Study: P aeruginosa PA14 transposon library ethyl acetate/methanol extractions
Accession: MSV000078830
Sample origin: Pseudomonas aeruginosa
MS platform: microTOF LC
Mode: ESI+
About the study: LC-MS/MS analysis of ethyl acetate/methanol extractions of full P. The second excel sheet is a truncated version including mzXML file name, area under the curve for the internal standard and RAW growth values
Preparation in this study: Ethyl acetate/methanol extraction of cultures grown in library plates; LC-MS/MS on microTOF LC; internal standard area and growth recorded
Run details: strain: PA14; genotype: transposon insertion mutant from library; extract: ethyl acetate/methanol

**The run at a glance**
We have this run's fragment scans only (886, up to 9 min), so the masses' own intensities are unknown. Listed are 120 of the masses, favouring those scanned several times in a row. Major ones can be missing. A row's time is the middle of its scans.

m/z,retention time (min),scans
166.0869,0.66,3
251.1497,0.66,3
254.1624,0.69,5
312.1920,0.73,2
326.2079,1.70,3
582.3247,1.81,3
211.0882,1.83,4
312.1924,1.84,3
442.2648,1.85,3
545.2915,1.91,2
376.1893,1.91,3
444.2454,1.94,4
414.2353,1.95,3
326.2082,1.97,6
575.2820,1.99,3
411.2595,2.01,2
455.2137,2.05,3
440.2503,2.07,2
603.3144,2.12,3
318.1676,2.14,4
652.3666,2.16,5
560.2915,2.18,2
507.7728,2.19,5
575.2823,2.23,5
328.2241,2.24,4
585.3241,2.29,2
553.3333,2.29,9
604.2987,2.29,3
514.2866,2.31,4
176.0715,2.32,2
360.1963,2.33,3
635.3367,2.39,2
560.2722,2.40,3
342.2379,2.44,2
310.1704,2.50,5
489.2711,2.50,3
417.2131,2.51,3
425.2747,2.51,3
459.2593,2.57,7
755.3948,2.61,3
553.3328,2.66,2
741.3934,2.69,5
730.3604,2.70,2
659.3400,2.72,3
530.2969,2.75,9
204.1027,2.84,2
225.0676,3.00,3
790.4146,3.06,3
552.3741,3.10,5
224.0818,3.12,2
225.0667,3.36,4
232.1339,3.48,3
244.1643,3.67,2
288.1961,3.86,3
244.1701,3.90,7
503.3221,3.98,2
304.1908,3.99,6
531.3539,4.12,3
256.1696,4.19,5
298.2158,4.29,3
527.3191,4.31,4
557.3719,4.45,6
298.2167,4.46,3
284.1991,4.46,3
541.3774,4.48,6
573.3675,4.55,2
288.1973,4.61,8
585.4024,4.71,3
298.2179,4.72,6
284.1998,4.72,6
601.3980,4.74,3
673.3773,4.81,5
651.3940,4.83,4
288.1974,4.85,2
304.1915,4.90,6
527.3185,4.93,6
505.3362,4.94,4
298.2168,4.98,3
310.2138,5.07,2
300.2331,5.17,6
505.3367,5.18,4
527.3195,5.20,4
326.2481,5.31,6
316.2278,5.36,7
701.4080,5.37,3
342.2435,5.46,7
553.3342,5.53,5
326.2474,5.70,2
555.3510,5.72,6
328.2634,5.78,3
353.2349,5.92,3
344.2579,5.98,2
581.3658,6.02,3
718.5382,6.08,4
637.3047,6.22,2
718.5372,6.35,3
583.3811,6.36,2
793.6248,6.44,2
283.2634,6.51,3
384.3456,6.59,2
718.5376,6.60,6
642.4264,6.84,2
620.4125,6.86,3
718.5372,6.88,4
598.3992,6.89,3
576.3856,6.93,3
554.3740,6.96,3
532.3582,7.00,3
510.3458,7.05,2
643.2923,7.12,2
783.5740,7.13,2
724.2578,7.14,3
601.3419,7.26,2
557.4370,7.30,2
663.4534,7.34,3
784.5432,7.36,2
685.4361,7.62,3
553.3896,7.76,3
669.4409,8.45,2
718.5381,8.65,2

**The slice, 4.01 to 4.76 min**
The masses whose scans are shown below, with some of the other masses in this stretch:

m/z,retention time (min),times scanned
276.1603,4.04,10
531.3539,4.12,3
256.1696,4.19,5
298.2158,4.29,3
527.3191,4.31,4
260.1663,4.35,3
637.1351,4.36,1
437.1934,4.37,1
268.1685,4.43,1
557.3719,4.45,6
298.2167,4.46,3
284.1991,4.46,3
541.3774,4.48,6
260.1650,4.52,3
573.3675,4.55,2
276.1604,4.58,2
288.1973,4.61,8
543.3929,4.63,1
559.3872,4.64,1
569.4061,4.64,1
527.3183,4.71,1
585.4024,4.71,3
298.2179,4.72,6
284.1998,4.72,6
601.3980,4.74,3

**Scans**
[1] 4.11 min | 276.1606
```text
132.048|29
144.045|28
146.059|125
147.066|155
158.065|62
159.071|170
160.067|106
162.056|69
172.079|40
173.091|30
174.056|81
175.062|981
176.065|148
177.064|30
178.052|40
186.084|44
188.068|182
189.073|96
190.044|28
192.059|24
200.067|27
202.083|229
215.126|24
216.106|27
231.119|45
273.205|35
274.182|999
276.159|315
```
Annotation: Best ion formula, uncertain: C16H22NO3+. This scan alone may not settle the call.

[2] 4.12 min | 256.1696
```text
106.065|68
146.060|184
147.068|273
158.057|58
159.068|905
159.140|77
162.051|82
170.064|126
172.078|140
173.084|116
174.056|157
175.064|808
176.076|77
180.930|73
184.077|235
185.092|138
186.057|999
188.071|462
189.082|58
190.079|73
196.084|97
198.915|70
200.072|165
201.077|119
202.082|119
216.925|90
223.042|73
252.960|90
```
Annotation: The ion is C17H22NO+. Possibly formed in the source. Much of the strong signal is not assigned to this ion.

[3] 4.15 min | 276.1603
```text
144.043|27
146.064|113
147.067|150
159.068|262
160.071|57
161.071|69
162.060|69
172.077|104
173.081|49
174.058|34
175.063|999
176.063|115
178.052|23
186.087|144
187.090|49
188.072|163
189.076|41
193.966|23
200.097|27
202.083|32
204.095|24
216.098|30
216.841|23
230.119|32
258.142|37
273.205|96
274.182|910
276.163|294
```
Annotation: Likely formula C16H21NO3 ([M+H]+, ion C16H22NO3+). Estimated probability 0.88. Likely class: Quinolines and derivatives.
Possible structures (probability): 2-heptyl-1,3-dihydroxyquinolin-4-one, CCCCCCCc1c(O)c(=O)c2ccccc2n1O as [M+H]+ (14%); 1-hydroxy-2-(7-hydroxyheptyl)quinolin-1-ium-4-ol, OCCCCCCCc1cc(O)c2ccccc2[n+]1O as [M+H]+ (11%); 3-hydroxy-2-(7-hydroxyheptyl)-1H-quinolin-4-one, OCCCCCCCc1nc2ccccc2c(O)c1O as [M+H]+ (in silico) (11%); other (64%)
Peak assignments: 188.072 C11H10NO2+; 172.077 C11H10NO+

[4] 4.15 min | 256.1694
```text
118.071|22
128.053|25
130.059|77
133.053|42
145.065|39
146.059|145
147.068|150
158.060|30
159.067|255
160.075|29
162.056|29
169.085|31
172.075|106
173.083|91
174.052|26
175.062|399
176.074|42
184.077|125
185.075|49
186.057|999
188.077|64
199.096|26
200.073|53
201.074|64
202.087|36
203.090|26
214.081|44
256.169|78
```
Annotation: Likely calcium adduct ion: CaC13H28O2+. Possibly formed in the source. Estimated probability 0.89.

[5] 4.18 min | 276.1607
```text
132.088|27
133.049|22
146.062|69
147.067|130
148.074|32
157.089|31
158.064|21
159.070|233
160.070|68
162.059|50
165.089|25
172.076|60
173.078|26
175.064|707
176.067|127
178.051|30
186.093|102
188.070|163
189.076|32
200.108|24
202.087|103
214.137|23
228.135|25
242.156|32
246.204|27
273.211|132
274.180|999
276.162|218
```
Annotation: The ion is C16H22NO3+. This scan alone may not settle the call.

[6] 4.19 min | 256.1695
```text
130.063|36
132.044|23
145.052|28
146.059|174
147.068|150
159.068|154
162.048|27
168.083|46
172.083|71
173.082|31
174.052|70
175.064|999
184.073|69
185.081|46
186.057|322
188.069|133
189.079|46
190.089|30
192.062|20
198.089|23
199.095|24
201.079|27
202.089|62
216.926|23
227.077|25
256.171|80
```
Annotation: Best ion formula, uncertain: C17H22NO+. This scan alone may not settle the call. Much of the strong signal is not assigned to this ion.

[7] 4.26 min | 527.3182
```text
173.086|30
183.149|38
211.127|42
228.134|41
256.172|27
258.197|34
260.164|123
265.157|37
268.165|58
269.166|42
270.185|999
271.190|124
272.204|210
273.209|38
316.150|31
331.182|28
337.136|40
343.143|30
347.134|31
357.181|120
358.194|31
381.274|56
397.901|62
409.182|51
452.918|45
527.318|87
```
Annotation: [M+Na]+ of C26H48O9; a weak lead is Rha-C10-C10, CCCCCCCC(CC(=O)O)OC(=O)CC(CCCCCCC)OC1OC(C)C(O)C(O)C1O or something close to it. Estimated probability 0.56.

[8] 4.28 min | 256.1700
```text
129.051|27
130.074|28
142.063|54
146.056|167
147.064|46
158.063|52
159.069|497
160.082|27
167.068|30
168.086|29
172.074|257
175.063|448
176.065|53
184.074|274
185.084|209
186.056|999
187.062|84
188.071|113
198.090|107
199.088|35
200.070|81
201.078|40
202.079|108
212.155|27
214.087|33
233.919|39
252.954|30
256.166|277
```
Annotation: Best ion formula, uncertain: C17H22NO+. This scan alone may not settle the call. Much of the strong signal is not assigned to this ion.

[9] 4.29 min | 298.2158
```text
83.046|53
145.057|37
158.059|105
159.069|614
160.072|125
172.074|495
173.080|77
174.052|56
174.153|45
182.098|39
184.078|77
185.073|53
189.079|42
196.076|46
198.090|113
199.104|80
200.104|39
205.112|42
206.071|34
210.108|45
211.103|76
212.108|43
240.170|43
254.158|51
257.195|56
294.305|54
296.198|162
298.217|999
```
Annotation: [M+H]+ of C20H27NO; a weak lead is CCCCCCCCC=CCc1cc(=O)c2ccccc2[nH]1 or something close to it. Estimated probability 0.64. Likely class: Quinolines and derivatives.
Possible structures for C20H27NO [M+H]+ (probability): CCCCCCCCC=CCc1cc(=O)c2ccccc2[nH]1 (50%); 2-[(E)-dec-1-enyl]-1-methylquinolin-4-one, CCCCCCCCC=Cc1cc(=O)c2ccccc2n1C (6%); 2-octyl-1-prop-1-enylquinolin-4-one, CC=Cn1c(CCCCCCCC)cc(=O)c2ccccc21 (4%); other (40%)
Peak assignments: 298.217 C20H28NO+ precursor; 212.108 C14H14NO+; 198.090 C13H12NO+; 184.078 C12H10NO+; 182.098 C13H12N+; 172.074 C11H10NO+; 158.059 C10H8NO+

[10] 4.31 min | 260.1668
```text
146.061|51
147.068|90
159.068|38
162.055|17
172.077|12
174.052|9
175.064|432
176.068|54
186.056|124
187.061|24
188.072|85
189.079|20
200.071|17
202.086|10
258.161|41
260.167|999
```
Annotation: Tentatively 2-heptyl-3-hydroxy-4(1H)-Quinolone, CCCCCCCc1nc2ccccc2c(O)c1O (C16H21NO2, [M+H]+). Estimated probability 0.53.
Possible structures for C16H21NO2 [M+H]+ (probability): 2-heptyl-3-hydroxy-4(1H)-Quinolone, CCCCCCCc1nc2ccccc2c(O)c1O (53%); other (47%)
Peak assignments: 188.072 C11H10NO2+; 146.061 C9H8NO+

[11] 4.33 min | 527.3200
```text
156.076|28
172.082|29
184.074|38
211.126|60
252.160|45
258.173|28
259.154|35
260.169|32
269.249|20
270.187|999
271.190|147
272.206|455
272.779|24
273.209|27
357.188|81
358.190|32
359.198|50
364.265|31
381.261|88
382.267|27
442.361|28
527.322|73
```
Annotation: Best ion formula, uncertain: C26H48NaO9+. This scan alone may not settle the call. Much of the strong signal is not assigned to this ion.

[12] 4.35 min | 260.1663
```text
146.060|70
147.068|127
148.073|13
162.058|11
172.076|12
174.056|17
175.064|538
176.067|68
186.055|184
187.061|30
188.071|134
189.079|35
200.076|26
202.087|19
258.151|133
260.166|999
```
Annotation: Likely formula C16H21NO2 ([M+H]+, ion C16H22NO2+). Estimated probability 0.78.
Possible structures for C16H21NO2 [M+H]+ (probability): 2-heptyl-3-hydroxy-4(1H)-Quinolone, CCCCCCCc1nc2ccccc2c(O)c1O (39%); other (61%)
Peak assignments: 260.166 C16H22NO2+ precursor; 188.071 C11H10NO2+; 146.060 C9H8NO+

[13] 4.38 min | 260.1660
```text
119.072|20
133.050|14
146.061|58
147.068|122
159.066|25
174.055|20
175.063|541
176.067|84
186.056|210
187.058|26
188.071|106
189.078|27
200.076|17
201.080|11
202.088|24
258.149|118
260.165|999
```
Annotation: Likely formula C16H21NO2 ([M+H]+, ion C16H22NO2+). Estimated probability 0.78.
Possible structures for C16H21NO2 [M+H]+ (probability): 2-heptyl-3-hydroxy-4(1H)-Quinolone, CCCCCCCc1nc2ccccc2c(O)c1O (39%); other (61%)
Peak assignments: 260.165 C16H22NO2+ precursor; 202.088 C12H12NO2+; 188.071 C11H10NO2+; 146.061 C9H8NO+

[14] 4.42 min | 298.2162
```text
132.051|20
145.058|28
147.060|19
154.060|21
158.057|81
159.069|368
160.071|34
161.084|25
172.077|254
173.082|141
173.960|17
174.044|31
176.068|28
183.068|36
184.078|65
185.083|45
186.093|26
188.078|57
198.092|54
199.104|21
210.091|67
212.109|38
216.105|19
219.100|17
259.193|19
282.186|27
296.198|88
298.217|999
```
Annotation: [M+H]+ of C20H27NO; a weak lead is CCCCCCCCC=CCc1cc(=O)c2ccccc2[nH]1 or something close to it. Estimated probability 0.64.
Possible structures for C20H27NO [M+H]+ (probability): CCCCCCCCC=CCc1cc(=O)c2ccccc2[nH]1 (50%); 2-[(E)-dec-1-enyl]-1-methylquinolin-4-one, CCCCCCCCC=Cc1cc(=O)c2ccccc2n1C (6%); 2-octyl-1-prop-1-enylquinolin-4-one, CC=Cn1c(CCCCCCCC)cc(=O)c2ccccc21 (4%); other (40%)
Peak assignments: 298.217 C20H28NO+ precursor; 282.186 C19H24NO+; 212.109 C14H14NO+; 198.092 C13H12NO+; 186.093 C12H12NO+; 172.077 C11H10NO+

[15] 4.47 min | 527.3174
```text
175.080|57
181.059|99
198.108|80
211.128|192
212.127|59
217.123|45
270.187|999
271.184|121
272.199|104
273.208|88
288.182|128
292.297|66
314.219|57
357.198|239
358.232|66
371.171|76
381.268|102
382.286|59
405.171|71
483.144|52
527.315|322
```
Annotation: Best ion formula, uncertain: C26H48NaO9+. This scan alone may not settle the call. Much of the strong signal is not assigned to this ion.

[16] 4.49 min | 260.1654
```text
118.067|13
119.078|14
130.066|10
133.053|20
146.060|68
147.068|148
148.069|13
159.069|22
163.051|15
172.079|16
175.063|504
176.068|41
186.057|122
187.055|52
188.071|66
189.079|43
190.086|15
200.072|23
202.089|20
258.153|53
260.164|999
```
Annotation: Tentatively 2-heptyl-3-hydroxy-4(1H)-Quinolone, CCCCCCCc1nc2ccccc2c(O)c1O (C16H21NO2, [M+H]+). Estimated probability 0.53.
Possible structures for C16H21NO2 [M+H]+ (probability): 2-heptyl-3-hydroxy-4(1H)-Quinolone, CCCCCCCc1nc2ccccc2c(O)c1O (53%); other (47%)
Peak assignments: 260.164 C16H22NO2+ precursor; 188.071 C11H10NO2+; 146.060 C9H8NO+

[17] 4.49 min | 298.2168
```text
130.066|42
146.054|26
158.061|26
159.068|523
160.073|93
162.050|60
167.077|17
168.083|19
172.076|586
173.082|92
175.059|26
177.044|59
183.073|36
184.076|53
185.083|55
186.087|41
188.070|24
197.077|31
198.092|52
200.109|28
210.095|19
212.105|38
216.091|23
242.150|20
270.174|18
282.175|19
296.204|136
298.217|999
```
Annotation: [M+H]+ of C20H27NO; a weak lead is CCCCCCCCC=CCc1cc(=O)c2ccccc2[nH]1 or something close to it. Estimated probability 0.50.
Peak assignments: 298.217 C20H28NO+ precursor; 212.105 C14H14NO+; 200.109 C13H14NO+; 198.092 C13H12NO+; 184.076 C12H10NO+; 172.076 C11H10NO+; 158.061 C10H8NO+; 130.066 C9H8N+

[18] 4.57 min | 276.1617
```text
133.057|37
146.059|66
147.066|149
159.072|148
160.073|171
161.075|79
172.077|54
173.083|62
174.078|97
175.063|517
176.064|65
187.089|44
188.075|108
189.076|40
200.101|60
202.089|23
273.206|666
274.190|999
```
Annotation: Best ion formula, uncertain: C16H22NO3+. This scan alone may not settle the call. Much of the strong signal is not assigned to this ion.

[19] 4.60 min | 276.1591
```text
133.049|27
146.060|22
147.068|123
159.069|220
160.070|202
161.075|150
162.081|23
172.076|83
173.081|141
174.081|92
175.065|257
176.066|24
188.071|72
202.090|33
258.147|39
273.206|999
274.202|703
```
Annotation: Best ion formula, uncertain: C16H22NO3+. Much of the strong signal is not assigned to this ion.

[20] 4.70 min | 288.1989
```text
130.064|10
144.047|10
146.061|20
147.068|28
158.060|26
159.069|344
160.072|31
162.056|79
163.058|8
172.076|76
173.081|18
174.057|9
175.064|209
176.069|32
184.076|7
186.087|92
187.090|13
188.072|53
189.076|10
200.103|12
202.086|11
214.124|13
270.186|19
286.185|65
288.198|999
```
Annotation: Best ion formula, uncertain: C18H26NO2+. This scan alone may not settle the call. Estimated probability 0.65.
Peak assignments: 288.198 C18H26NO2+ precursor; 270.186 C18H24NO+; 188.072 C11H10NO2+; 172.076 C11H10NO+; 162.056 C9H8NO2+; 158.060 C10H8NO+; 146.061 C9H8NO+

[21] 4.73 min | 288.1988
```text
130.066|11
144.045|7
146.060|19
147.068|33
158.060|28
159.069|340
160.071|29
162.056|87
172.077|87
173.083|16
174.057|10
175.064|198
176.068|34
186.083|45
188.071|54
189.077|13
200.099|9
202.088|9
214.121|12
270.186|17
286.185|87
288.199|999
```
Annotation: Best ion formula, uncertain: C18H26NO2+. This scan alone may not settle the call. Estimated probability 0.67.
Peak assignments: 288.199 C18H26NO2+ precursor; 270.186 C18H24NO+; 188.071 C11H10NO2+; 172.077 C11H10NO+; 162.056 C9H8NO2+; 158.060 C10H8NO+; 146.060 C9H8NO+

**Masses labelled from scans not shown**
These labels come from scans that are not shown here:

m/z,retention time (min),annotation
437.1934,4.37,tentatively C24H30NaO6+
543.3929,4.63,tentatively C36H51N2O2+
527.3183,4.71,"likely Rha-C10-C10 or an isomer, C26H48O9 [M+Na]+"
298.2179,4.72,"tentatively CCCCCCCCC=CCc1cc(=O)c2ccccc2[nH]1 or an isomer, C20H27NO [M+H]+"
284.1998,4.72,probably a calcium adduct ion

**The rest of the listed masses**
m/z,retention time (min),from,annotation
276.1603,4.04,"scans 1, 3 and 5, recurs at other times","probably C16H21NO3 [M+H]+ (perhaps background, or a peak's tail)"
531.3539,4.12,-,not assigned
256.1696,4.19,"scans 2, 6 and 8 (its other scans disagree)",probably C17H22NO+ (the spectrum may be mixed)
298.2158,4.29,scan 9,"tentatively CCCCCCCCC=CCc1cc(=O)c2ccccc2[nH]1 or an isomer, C20H27NO [M+H]+"
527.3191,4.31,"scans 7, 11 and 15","tentatively Rha-C10-C10 or an isomer, C26H48O9 [M+Na]+"
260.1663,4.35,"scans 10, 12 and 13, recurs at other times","tentatively 2-heptyl-3-hydroxy-4(1H)-Quinolone, C16H21NO2 [M+H]+ (perhaps background, or a peak's tail)"
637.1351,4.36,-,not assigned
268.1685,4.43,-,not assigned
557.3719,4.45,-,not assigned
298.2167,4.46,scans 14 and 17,"tentatively CCCCCCCCC=CCc1cc(=O)c2ccccc2[nH]1 or an isomer, C20H27NO [M+H]+"
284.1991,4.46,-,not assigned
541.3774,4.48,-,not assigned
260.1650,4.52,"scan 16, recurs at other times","tentatively 2-heptyl-3-hydroxy-4(1H)-Quinolone, C16H21NO2 [M+H]+ (perhaps background, or a peak's tail)"
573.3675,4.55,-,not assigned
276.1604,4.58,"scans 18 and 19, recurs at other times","tentatively C16H22NO3+ (the spectrum may be mixed) (perhaps background, or a peak's tail)"
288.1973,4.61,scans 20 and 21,tentatively C18H26NO2+
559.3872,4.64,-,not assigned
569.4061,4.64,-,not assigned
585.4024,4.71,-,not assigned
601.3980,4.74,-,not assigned